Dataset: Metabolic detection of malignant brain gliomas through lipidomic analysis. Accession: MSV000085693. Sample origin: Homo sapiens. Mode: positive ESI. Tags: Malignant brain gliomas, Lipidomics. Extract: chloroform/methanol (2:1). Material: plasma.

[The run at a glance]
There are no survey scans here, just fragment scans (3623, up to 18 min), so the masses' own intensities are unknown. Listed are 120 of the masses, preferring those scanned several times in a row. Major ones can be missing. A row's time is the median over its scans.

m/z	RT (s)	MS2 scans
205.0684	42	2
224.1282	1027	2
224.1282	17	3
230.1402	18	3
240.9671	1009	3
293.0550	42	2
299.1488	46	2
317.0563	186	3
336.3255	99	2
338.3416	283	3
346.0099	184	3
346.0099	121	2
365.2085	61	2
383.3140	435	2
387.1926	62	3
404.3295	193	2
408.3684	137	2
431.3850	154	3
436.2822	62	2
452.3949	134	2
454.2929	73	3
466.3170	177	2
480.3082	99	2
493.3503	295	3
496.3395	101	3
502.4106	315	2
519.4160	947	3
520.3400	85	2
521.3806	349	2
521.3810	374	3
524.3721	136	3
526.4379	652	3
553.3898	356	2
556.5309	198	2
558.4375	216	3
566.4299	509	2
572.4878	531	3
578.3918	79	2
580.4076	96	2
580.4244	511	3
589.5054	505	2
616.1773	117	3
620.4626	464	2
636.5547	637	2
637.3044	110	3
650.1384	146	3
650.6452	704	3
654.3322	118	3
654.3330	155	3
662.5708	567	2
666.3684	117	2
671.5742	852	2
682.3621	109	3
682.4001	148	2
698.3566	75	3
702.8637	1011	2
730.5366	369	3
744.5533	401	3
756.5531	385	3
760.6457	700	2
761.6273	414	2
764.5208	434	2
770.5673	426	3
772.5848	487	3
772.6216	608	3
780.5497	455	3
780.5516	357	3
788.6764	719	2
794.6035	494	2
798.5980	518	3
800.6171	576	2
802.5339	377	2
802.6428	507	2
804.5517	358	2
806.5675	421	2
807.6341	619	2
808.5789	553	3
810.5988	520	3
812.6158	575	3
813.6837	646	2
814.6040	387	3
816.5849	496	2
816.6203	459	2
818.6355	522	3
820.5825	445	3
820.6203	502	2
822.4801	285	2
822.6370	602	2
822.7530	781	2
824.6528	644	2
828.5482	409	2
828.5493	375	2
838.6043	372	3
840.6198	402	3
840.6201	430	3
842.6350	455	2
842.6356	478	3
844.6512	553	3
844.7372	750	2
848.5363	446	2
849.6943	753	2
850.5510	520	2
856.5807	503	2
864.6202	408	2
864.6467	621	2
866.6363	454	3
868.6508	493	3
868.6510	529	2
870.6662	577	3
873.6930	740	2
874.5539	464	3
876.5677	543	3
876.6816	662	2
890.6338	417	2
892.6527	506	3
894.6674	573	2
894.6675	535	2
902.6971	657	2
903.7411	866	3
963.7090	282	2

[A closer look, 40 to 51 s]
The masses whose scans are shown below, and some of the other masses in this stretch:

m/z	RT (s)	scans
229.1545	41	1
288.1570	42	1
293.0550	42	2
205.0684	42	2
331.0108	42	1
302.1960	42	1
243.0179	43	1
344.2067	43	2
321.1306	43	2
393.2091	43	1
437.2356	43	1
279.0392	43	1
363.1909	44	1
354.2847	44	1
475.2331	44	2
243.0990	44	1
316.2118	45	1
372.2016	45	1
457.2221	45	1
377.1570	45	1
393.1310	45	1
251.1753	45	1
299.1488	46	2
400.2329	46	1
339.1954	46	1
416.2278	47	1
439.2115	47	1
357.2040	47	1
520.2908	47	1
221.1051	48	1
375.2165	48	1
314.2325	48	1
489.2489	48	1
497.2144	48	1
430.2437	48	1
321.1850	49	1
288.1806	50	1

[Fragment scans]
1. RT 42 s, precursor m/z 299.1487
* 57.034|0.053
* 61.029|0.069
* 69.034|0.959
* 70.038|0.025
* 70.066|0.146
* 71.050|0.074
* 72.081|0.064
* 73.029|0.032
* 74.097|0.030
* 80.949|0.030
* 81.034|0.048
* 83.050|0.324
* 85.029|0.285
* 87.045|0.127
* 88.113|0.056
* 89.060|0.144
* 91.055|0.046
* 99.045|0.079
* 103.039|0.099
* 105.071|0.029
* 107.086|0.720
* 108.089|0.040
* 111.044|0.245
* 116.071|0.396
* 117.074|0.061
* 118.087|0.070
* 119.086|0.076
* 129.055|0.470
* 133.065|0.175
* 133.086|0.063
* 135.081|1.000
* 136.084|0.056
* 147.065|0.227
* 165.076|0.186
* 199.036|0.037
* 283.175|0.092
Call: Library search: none. Formula: undetermined. Small ions: 119.086 C9H11+, 118.087 C5H12NO2+, 116.071 C5H10NO2+, 111.044 C6H7O2+, 107.086 C8H11+, 103.039 C4H7O3+, 99.045 C5H7O2+, 89.060 C4H9O2+, 88.113 C5H14N+, 87.045 C4H7O2+, 85.029 C4H5O2+, 83.050 C5H7O+, 72.081 C4H10N+, 71.050 C4H7O+, 70.066 C4H8N+, 69.034 C4H5O+, 61.029 C2H5O2+, 57.034 C3H5O+.

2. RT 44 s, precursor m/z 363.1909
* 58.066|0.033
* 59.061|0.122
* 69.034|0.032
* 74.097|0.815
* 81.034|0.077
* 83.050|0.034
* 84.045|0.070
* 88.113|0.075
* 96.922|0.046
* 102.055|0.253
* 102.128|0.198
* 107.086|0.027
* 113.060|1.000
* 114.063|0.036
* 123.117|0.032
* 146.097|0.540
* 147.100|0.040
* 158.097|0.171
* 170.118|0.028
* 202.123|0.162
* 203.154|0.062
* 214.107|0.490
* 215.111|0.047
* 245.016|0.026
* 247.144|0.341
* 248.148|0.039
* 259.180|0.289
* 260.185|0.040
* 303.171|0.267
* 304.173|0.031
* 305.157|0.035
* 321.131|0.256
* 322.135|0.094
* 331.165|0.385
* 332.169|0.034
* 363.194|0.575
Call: Formula C19H26N2O5, ion [M+H]+. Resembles Remifentanil Acid (CCC(=O)N(c1ccccc1)C1(C(=O)OC)CCN(CCC(=O)O)CC1) but not peak for peak; possibly an isomer.
Fragment ions: m/z 58.066 C3H8N+; m/z 81.034 C5H5O+; m/z 84.045 C4H6NO+; m/z 102.055 C4H8NO2+; m/z 113.060 C6H9O2+; m/z 146.097 C10H12N+; m/z 158.097 C11H12N+; m/z 202.123 C13H16NO+; m/z 203.154 C13H19N2+; m/z 214.107 C10H16NO4+; m/z 247.144 C14H19N2O2+; m/z 259.180 C16H23N2O+; m/z 303.171 C17H23N2O3+ (C2H4O2 lost); m/z 331.165 C18H23N2O4+ (CH4O lost); m/z 363.194 C19H27N2O5+ (precursor)

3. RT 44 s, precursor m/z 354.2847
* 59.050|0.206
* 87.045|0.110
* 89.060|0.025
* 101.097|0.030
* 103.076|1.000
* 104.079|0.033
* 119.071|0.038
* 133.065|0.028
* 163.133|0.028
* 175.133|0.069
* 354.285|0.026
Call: Ion C17H40NO6+, likely [M+NH4]+ of C17H36O6; structure open. Estimated probability 0.95.
Fragment ions: m/z 59.050 C3H7O+; m/z 87.045 C4H7O2+; m/z 103.076 C5H11O2+; m/z 175.133 C9H19O3+; m/z 354.285 C17H40NO6+ (precursor)
Chance of each structure for C17H36O6 [M+NH4]+: 0.42 CCCCOCCOCCOCOCCOCCOCCCC; 0.58 none of these

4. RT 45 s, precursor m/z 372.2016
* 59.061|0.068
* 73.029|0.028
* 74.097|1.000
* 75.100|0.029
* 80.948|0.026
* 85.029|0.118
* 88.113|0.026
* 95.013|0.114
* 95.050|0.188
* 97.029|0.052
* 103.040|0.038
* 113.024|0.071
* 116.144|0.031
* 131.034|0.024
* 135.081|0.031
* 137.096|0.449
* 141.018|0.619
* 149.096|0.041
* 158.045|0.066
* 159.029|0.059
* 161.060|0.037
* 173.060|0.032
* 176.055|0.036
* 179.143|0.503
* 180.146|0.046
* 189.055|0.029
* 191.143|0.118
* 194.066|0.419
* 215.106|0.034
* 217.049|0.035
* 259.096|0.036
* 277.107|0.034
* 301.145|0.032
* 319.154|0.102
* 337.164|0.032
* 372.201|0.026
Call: The ion is C18H30NO7+. Estimated probability 0.99.
Fragment ions: m/z 85.029 C4H5O2+; m/z 95.013 C5H3O2+; m/z 95.050 C6H7O+; m/z 97.029 C5H5O2+; m/z 113.024 C5H5O3+; m/z 137.096 C9H13O+; m/z 141.018 C6H5O4+; m/z 149.096 C10H13O+; m/z 158.045 C6H8NO4+; m/z 159.029 C6H7O5+; m/z 179.143 C12H19O+; m/z 191.143 C13H19O+; m/z 194.066 C6H12NO6+; m/z 319.154 C18H23O5+ (2 H2O + NH3 lost); m/z 372.201 C18H30NO7+ (precursor)

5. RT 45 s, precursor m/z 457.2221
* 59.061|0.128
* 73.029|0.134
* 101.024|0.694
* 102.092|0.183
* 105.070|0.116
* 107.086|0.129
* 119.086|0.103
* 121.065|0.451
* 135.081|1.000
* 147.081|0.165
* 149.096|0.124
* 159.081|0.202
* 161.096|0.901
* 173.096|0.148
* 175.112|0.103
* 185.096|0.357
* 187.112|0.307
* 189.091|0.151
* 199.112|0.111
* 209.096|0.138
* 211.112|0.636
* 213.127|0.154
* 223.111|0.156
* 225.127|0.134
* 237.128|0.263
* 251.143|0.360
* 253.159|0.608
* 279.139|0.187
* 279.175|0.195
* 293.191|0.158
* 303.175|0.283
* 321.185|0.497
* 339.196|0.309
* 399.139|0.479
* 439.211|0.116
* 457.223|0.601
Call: The ion is C26H33O7+. Estimated probability 1.00.
Fragment ions: m/z 73.029 C3H5O2+; m/z 101.024 C4H5O3+; m/z 105.070 C8H9+; m/z 107.086 C8H11+; m/z 119.086 C9H11+; m/z 121.065 C8H9O+; m/z 135.081 C9H11O+; m/z 147.081 C10H11O+; m/z 149.096 C10H13O+; m/z 159.081 C11H11O+; m/z 161.096 C11H13O+; m/z 173.096 C12H13O+; m/z 175.112 C12H15O+; m/z 185.096 C13H13O+; m/z 187.112 C13H15O+; m/z 189.091 C12H13O2+; m/z 199.112 C14H15O+; m/z 209.096 C15H13O+; m/z 211.112 C15H15O+; m/z 213.127 C15H17O+; m/z 225.127 C16H17O+; m/z 237.128 C17H17O+; m/z 251.143 C18H19O+; m/z 253.159 C18H21O+; m/z 279.139 C19H19O2+; m/z 279.175 C20H23O+; m/z 293.191 C21H25O+; m/z 303.175 C22H23O+; m/z 321.185 C22H25O2+; m/z 339.196 C22H27O3+; m/z 439.211 C26H31O6+ (H2O lost); m/z 457.223 C26H33O7+ (precursor)

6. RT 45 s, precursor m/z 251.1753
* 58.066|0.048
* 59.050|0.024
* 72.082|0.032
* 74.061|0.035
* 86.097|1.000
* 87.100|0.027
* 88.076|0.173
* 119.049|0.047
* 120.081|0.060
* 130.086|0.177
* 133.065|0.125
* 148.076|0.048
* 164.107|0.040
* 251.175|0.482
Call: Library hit: Lidocaine-N-Oxide; C14H22N2O2; [M+H]+; CC[N+]([O-])(CC)CC(=O)Nc1c(C)cccc1C.
Fragment ions: m/z 58.066 C3H8N+; m/z 72.082 C4H10N+; m/z 74.061 C3H8NO+; m/z 86.097 C5H12N+; m/z 88.076 C4H10NO+ (piece *[N+]([O-])(CC)CC); m/z 120.081 C8H10N+ (piece *Nc1c(C)cccc1C); m/z 130.086 C6H12NO2+ (piece *C(=O)C[N+]([O-])(CC)CC); m/z 148.076 C9H10NO+ (piece *C(=O)Nc1c(C)cccc1C); m/z 164.107 C10H14NO+ (piece *CC(=O)Nc1c(C)cccc1C); m/z 251.175 C14H23N2O2+ (precursor)

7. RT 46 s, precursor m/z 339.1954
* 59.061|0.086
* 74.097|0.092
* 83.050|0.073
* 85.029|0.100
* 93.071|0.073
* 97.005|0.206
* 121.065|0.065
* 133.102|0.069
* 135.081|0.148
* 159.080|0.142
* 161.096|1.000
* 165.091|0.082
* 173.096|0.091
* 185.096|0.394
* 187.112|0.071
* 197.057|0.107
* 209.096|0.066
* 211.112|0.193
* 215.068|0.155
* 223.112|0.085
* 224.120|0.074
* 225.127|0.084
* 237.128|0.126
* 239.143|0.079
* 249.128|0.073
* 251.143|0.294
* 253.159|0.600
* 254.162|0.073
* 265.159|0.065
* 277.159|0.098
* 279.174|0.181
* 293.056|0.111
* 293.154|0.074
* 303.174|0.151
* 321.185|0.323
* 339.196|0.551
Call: The ion is C22H27O3+. May be an in-source fragment. Estimated probability 1.00.
Fragment ions: m/z 83.050 C5H7O+; m/z 85.029 C4H5O2+; m/z 93.071 C7H9+; m/z 121.065 C8H9O+; m/z 133.102 C10H13+; m/z 135.081 C9H11O+; m/z 159.080 C11H11O+; m/z 161.096 C11H13O+; m/z 165.091 C10H13O2+; m/z 173.096 C12H13O+; m/z 185.096 C13H13O+; m/z 187.112 C13H15O+; m/z 209.096 C15H13O+; m/z 211.112 C15H15O+; m/z 223.112 C16H15O+; m/z 225.127 C16H17O+; m/z 237.128 C17H17O+; m/z 239.143 C17H19O+; m/z 249.128 C18H17O+ (C4H10O2 lost); m/z 251.143 C18H19O+ (C4H8O2 lost); m/z 253.159 C18H21O+ (C4H6O2 lost); m/z 265.159 C19H21O+ (C3H6O2 lost); m/z 277.159 C20H21O+ (C2H6O2 lost); m/z 279.174 C20H23O+ (C2H4O2 lost); m/z 293.154 C20H21O2+ (C2H6O lost); m/z 321.185 C22H25O2+ (H2O lost); m/z 339.196 C22H27O3+ (precursor)

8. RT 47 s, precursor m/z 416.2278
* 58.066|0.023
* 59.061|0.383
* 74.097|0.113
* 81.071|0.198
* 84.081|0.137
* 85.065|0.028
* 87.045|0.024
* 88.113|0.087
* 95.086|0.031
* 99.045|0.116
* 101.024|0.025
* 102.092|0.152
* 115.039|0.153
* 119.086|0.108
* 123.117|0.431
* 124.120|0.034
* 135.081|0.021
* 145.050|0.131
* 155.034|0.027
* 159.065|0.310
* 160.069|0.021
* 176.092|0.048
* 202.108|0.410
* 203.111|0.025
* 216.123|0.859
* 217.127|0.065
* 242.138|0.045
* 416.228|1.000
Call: Ion C20H34NO8+, likely [M+H]+ of C20H33NO8; structure open. Estimated probability 0.93.
Fragment ions: m/z 74.097 C4H12N+; m/z 81.071 C6H9+; m/z 84.081 C5H10N+; m/z 88.113 C5H14N+; m/z 99.045 C5H7O2+; m/z 102.092 C5H12NO+; m/z 115.039 C5H7O3+; m/z 119.086 C9H11+; m/z 123.117 C9H15+; m/z 145.050 C6H9O4+; m/z 159.065 C7H11O4+; m/z 176.092 C7H14NO4+; m/z 202.108 C9H16NO4+; m/z 216.123 C10H18NO4+; m/z 416.228 C20H34NO8+ (precursor)

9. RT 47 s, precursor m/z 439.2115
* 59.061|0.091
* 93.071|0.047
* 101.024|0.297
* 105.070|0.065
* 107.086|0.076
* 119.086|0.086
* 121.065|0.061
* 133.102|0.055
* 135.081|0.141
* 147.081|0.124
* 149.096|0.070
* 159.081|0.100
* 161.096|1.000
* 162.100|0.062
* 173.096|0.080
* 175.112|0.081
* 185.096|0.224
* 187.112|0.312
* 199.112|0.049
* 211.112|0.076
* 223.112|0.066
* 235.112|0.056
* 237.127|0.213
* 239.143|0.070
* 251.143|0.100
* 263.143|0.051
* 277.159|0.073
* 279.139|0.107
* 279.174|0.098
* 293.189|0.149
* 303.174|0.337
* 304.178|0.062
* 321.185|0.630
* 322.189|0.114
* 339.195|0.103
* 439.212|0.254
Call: Tentative composition C26H31O6+. Estimated probability 0.70.
Fragment ions: m/z 93.071 C7H9+; m/z 101.024 C4H5O3+; m/z 105.070 C8H9+; m/z 107.086 C8H11+; m/z 119.086 C9H11+; m/z 121.065 C8H9O+; m/z 133.102 C10H13+; m/z 135.081 C9H11O+; m/z 147.081 C10H11O+; m/z 149.096 C10H13O+; m/z 159.081 C11H11O+; m/z 161.096 C11H13O+; m/z 173.096 C12H13O+; m/z 175.112 C12H15O+; m/z 185.096 C13H13O+; m/z 187.112 C13H15O+; m/z 199.112 C14H15O+; m/z 211.112 C15H15O+; m/z 223.112 C16H15O+; m/z 235.112 C17H15O+; m/z 237.127 C17H17O+; m/z 239.143 C17H19O+; m/z 251.143 C18H19O+; m/z 277.159 C20H21O+; m/z 279.139 C19H19O2+; m/z 279.174 C20H23O+; m/z 303.174 C22H23O+; m/z 321.185 C22H25O2+; m/z 439.212 C26H31O6+ (precursor)

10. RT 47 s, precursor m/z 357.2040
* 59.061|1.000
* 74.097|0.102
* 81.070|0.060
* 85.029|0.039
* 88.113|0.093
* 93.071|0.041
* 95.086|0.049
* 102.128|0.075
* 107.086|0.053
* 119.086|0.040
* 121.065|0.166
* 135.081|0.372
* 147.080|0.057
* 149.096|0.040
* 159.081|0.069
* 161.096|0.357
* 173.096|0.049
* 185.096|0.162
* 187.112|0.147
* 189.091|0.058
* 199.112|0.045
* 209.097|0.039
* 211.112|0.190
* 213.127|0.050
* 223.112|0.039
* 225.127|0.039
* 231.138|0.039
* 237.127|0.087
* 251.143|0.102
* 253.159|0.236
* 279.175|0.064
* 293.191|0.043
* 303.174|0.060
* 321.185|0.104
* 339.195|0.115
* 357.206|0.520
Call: The ion is C22H29O4+. Estimated probability 1.00.
Fragment ions: m/z 81.070 C6H9+; m/z 93.071 C7H9+; m/z 95.086 C7H11+; m/z 107.086 C8H11+; m/z 121.065 C8H9O+; m/z 135.081 C9H11O+; m/z 147.080 C10H11O+; m/z 149.096 C10H13O+; m/z 159.081 C11H11O+; m/z 161.096 C11H13O+; m/z 173.096 C12H13O+; m/z 185.096 C13H13O+; m/z 187.112 C13H15O+; m/z 189.091 C12H13O2+; m/z 199.112 C14H15O+; m/z 211.112 C15H15O+; m/z 213.127 C15H17O+; m/z 237.127 C17H17O+; m/z 251.143 C18H19O+; m/z 253.159 C18H21O+; m/z 279.175 C20H23O+ (C2H6O3 lost); m/z 293.191 C21H25O+ (CH2O2 + H2O lost); m/z 321.185 C22H25O2+ (2 H2O lost); m/z 339.195 C22H27O3+ (H2O lost); m/z 357.206 C22H29O4+ (precursor)

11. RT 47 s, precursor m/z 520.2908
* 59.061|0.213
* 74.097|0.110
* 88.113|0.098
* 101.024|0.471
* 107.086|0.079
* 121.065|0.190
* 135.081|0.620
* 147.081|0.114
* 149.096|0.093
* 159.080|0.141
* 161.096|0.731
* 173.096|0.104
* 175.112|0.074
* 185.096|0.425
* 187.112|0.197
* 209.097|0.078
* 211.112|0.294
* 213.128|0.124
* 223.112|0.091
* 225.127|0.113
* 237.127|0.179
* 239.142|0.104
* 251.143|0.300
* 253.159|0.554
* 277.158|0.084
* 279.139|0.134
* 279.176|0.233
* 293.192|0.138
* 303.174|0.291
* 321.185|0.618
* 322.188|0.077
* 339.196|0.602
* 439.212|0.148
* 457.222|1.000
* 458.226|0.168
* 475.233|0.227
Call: Ion C28H42NO8+, likely [M+NH4]+ of C28H38O8; structure open. Estimated probability 0.75.
Fragment ions: m/z 101.024 C4H5O3+; m/z 107.086 C8H11+; m/z 121.065 C8H9O+; m/z 135.081 C9H11O+; m/z 147.081 C10H11O+; m/z 149.096 C10H13O+; m/z 159.080 C11H11O+; m/z 161.096 C11H13O+; m/z 173.096 C12H13O+; m/z 175.112 C12H15O+; m/z 185.096 C13H13O+; m/z 187.112 C13H15O+; m/z 209.097 C15H13O+; m/z 211.112 C15H15O+; m/z 213.128 C15H17O+; m/z 223.112 C16H15O+; m/z 225.127 C16H17O+; m/z 237.127 C17H17O+; m/z 251.143 C18H19O+; m/z 253.159 C18H21O+; m/z 277.158 C20H21O+; m/z 279.139 C19H19O2+; m/z 279.176 C20H23O+; m/z 293.192 C21H25O+; m/z 339.196 C22H27O3+; m/z 439.212 C26H31O6+; m/z 457.222 C26H33O7+; m/z 475.233 C26H35O8+ (C2H7N lost)

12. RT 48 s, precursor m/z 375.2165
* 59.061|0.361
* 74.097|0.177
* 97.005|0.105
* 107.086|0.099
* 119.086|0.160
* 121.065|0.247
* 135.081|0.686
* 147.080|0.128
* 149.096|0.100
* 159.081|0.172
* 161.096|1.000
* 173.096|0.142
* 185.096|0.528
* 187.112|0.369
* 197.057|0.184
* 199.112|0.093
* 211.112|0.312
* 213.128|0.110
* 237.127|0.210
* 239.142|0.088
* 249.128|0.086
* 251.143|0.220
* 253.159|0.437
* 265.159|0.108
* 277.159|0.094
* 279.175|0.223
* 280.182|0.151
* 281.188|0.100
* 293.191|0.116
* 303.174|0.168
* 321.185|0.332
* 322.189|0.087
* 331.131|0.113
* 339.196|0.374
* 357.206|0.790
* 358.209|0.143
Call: C22H30O5, seen as [M+H]+. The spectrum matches methylprednisolone, CC1CC2C(C(O)CC3(C)C2CCC3(O)C(=O)CO)C2(C)C=CC(=O)C=C12 (MSI level 2). The spectrum does not separate it from CC1=C2CC(=O)C=CC2(C)C2C(O)CC3(C)C(CCC3(O)C(=O)CO)C2C1.
Fragment ions: m/z 107.086 C8H11+; m/z 119.086 C9H11+; m/z 121.065 C8H9O+; m/z 135.081 C9H11O+; m/z 147.080 C10H11O+; m/z 149.096 C10H13O+; m/z 159.081 C11H11O+; m/z 161.096 C11H13O+; m/z 173.096 C12H13O+; m/z 185.096 C13H13O+; m/z 187.112 C13H15O+; m/z 199.112 C14H15O+; m/z 211.112 C15H15O+; m/z 213.128 C15H17O+; m/z 253.159 C18H21O+; m/z 265.159 C19H21O+; m/z 277.159 C20H21O+; m/z 279.175 C20H23O+; m/z 293.191 C21H25O+; m/z 303.174 C22H23O+; m/z 321.185 C22H25O2+ (3 H2O lost); m/z 339.196 C22H27O3+ (2 H2O lost); m/z 357.206 C22H29O4+ (H2O lost)

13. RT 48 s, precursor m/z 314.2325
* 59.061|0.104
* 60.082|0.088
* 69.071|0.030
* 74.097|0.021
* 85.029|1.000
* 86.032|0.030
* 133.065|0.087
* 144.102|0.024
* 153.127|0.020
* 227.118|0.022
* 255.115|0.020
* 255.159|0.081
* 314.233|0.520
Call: CAR 10:1, C17H31NO4, [M+H]+; acylcarnitine by its class-specific fragments.
Fragment ions: m/z 60.082 C3H10N+; m/z 85.029 C4H5O2+; m/z 133.065 C9H9O+; m/z 314.233 C17H32NO4+ (precursor)

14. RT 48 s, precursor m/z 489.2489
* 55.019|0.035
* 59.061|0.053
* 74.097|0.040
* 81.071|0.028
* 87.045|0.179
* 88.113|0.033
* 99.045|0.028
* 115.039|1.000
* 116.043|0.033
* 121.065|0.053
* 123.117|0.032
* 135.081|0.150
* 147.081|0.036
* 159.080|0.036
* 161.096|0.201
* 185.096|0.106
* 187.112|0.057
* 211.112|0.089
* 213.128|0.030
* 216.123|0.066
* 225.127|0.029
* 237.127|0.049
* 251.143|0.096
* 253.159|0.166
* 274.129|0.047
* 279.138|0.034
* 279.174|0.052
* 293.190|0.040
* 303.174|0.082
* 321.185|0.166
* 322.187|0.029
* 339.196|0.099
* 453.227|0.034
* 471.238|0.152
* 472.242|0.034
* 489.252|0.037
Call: Ion C27H37O8+, likely [M+H]+ of C27H36O8; structure open. Estimated probability 0.92.
Fragment ions: m/z 87.045 C4H7O2+; m/z 115.039 C5H7O3+; m/z 121.065 C8H9O+; m/z 135.081 C9H11O+; m/z 161.096 C11H13O+; m/z 185.096 C13H13O+; m/z 187.112 C13H15O+; m/z 211.112 C15H15O+; m/z 251.143 C18H19O+; m/z 253.159 C18H21O+; m/z 279.174 C20H23O+; m/z 293.190 C21H25O+; m/z 321.185 C22H25O2+; m/z 339.196 C22H27O3+; m/z 471.238 C27H35O7+ (H2O lost); m/z 489.252 C27H37O8+ (precursor)
Chance of each structure for C27H36O8 [M+H]+: 0.19 COC(=O)CCC(=O)OCC(=O)C1(O)CCC2C3CC(C)C4=CC(=O)C=CC4(C)C3C(O)CC21C (in silico); 0.03 CC1CC2C(C(O)CC3(C)C2CCC3(O)C(=O)COC(=O)CCCC(=O)O)C2(C)C=CC(=O)C=C12 (in silico); 0.78 none of these

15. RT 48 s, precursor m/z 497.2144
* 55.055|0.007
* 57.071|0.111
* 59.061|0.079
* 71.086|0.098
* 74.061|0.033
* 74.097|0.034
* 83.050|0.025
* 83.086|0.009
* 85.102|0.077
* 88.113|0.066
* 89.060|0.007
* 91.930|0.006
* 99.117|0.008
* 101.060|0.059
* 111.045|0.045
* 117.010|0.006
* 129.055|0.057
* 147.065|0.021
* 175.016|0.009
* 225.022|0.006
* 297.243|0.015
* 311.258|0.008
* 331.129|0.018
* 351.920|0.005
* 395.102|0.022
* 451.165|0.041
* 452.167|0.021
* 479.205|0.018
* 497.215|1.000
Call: [M+Na]+ of C26H34O8; best candidate, uncertain: Methylprednisolone hemisuccinate, CC1CC2C(C(O)CC3(C)C2CCC3(O)C(=O)COC(=O)CCC(=O)O)C2(C)C=CC(=O)C=C12. Another ion of the same compound would help confirm this. Estimated probability 0.51.
Fragment ions: m/z 55.055 C4H7+; m/z 57.071 C4H9+; m/z 71.086 C5H11+; m/z 83.050 C5H7O+; m/z 83.086 C6H11+; m/z 85.102 C6H13+; m/z 89.060 C4H9O2+; m/z 99.117 C7H15+; m/z 101.060 C5H9O2+; m/z 111.045 C6H7O2+; m/z 129.055 C6H9O3+; m/z 147.065 C6H11O4+; m/z 479.205 C26H32NaO7+ (H2O lost); m/z 497.215 C26H34NaO8+ (precursor)

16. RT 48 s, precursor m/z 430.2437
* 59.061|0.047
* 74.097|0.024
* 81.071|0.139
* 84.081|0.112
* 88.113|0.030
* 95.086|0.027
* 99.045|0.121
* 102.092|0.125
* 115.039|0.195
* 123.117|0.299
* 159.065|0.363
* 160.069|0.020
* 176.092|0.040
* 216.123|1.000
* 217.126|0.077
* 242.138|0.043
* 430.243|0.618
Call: Likely COC(=O)CCC(=O)OCCN1C(C)(C)CC(OC(=O)CCC(=O)OC)CC1(C)C (C21H35NO8, [M+H]+). Estimated probability 0.78.
Fragment ions: m/z 81.071 C6H9+; m/z 84.081 C5H10N+ tetrahydropyridinium (piperidine type); m/z 99.045 C5H7O2+; m/z 102.092 C5H12NO+; m/z 115.039 C5H7O3+ (piece *C(=O)CCC(=O)OC); m/z 123.117 C9H15+; m/z 159.065 C7H11O4+ (piece *CCOC(=O)CCC(=O)OC); m/z 176.092 C7H14NO4+; m/z 216.123 C10H18NO4+; m/z 242.138 C12H20NO4+; m/z 430.243 C21H36NO8+ (precursor)
Chance of each structure for C21H35NO8 [M+H]+: 0.78 COC(=O)CCC(=O)OCCN1C(C)(C)CC(OC(=O)CCC(=O)OC)CC1(C)C; 0.22 none of these

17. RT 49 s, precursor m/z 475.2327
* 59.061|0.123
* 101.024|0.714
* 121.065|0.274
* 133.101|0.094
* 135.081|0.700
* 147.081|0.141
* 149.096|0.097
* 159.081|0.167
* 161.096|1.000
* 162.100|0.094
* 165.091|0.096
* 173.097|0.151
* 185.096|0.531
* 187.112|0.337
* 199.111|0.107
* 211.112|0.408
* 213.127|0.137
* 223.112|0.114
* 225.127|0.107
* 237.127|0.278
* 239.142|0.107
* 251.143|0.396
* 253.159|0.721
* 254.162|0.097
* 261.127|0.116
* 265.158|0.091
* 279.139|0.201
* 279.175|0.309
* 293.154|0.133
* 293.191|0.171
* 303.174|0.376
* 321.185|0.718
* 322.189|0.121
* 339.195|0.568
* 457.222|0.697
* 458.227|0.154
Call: Comes out with scan 15, and together they fit one molecule, C26H34O8, as [M+Na]+ there and [M+H]+ here. [M+H]+ of Methylprednisolone hemisuccinate (C26H34O8); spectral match. C1CC(O)(C(=O)COC(=O)CCC(=O)O)C2(C)CC(O)C3C(CC(C)C4=CC(=O)C=CC43C)C12 The spectrum does not separate it from CC1=C2CC(=O)C=CC2(C)C2C(O)CC3(C)C(CCC3(O)C(=O)COC(=O)CCC(=O)O)C2C1.
Fragment ions: m/z 101.024 C4H5O3+; m/z 121.065 C8H9O+; m/z 135.081 C9H11O+; m/z 147.081 C10H11O+; m/z 149.096 C10H13O+; m/z 159.081 C11H11O+; m/z 161.096 C11H13O+; m/z 165.091 C10H13O2+; m/z 173.097 C12H13O+; m/z 185.096 C13H13O+; m/z 187.112 C13H15O+; m/z 211.112 C15H15O+; m/z 223.112 C16H15O+; m/z 237.127 C17H17O+; m/z 251.143 C18H19O+; m/z 253.159 C18H21O+; m/z 279.139 C19H19O2+; m/z 279.175 C20H23O+; m/z 293.154 C20H21O2+; m/z 293.191 C21H25O+; m/z 321.185 C22H25O2+; m/z 339.195 C22H27O3+; m/z 457.222 C26H33O7+ (H2O lost)

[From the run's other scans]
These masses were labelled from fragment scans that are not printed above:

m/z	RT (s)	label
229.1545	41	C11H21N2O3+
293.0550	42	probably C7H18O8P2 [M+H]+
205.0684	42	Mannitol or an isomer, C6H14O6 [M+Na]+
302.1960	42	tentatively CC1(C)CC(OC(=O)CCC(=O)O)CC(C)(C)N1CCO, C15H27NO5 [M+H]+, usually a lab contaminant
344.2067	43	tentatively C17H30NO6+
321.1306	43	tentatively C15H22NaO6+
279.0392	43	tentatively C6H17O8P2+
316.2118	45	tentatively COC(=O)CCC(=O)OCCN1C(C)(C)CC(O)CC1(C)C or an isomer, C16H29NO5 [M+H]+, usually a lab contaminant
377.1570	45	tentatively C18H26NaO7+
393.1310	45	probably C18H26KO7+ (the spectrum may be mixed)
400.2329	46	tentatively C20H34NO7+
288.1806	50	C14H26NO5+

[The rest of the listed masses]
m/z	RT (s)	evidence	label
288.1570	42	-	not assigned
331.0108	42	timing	probably [M+K]+ of the molecule that gives 293.0550 (C7H18O8P2)
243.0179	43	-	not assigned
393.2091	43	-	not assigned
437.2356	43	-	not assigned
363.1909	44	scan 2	tentatively Remifentanil Acid or an isomer, C19H26N2O5 [M+H]+
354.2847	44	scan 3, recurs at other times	probably C17H36O6 [M+NH4]+ (perhaps background, or a peak's tail)
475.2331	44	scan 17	putatively Methylprednisolone hemisuccinate or an isomer, C26H34O8 [M+H]+
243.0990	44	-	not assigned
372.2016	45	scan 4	C18H30NO7+
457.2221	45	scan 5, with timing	probably [M+H-H2O]+ of the molecule that gives 475.2331 (putatively Methylprednisolone hemisuccinate or an isomer)
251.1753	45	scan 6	putatively Lidocaine-N-Oxide, C14H22N2O2 [M+H]+
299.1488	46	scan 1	not assigned
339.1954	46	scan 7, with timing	probably [M+H-2H2O]+ of the molecule that gives 375.2165 (putatively methylprednisolone or an isomer)
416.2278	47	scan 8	probably C20H33NO8 [M+H]+
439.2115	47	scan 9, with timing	probably [M+H-2H2O]+ of the molecule that gives 475.2331 (putatively Methylprednisolone hemisuccinate or an isomer)
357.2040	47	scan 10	C22H29O4+
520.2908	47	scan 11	probably C28H38O8 [M+NH4]+
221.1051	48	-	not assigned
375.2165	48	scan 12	putatively methylprednisolone or an isomer, C22H30O5 [M+H]+
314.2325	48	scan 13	CAR 10:1, C17H31NO4 [M+H]+
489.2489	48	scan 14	probably C27H36O8 [M+H]+
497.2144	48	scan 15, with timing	probably [M+Na]+ of the molecule that gives 475.2331 (putatively Methylprednisolone hemisuccinate or an isomer)
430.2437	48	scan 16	likely COC(=O)CCC(=O)OCCN1C(C)(C)CC(OC(=O)CCC(=O)OC)CC1(C)C, C21H35NO8 [M+H]+, usually a lab contaminant
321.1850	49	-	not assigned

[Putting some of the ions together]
- At 42 s, 2 masses probably come from one molecule, C7H18O8P2: 293.0550 [M+H]+ and 331.0108 [M+K]+.
- At 44 s, 4 masses probably come from one molecule, putatively Methylprednisolone hemisuccinate or an isomer (C26H34O8): 475.2331 [M+H]+, 497.2144 [M+Na]+, 457.2221 [M+H-H2O]+ and 439.2115 [M+H-2H2O]+.
- At 48 s, 2 masses probably come from one molecule, putatively methylprednisolone or an isomer (C22H30O5): 375.2165 [M+H]+ and 339.1954 [M+H-2H2O]+.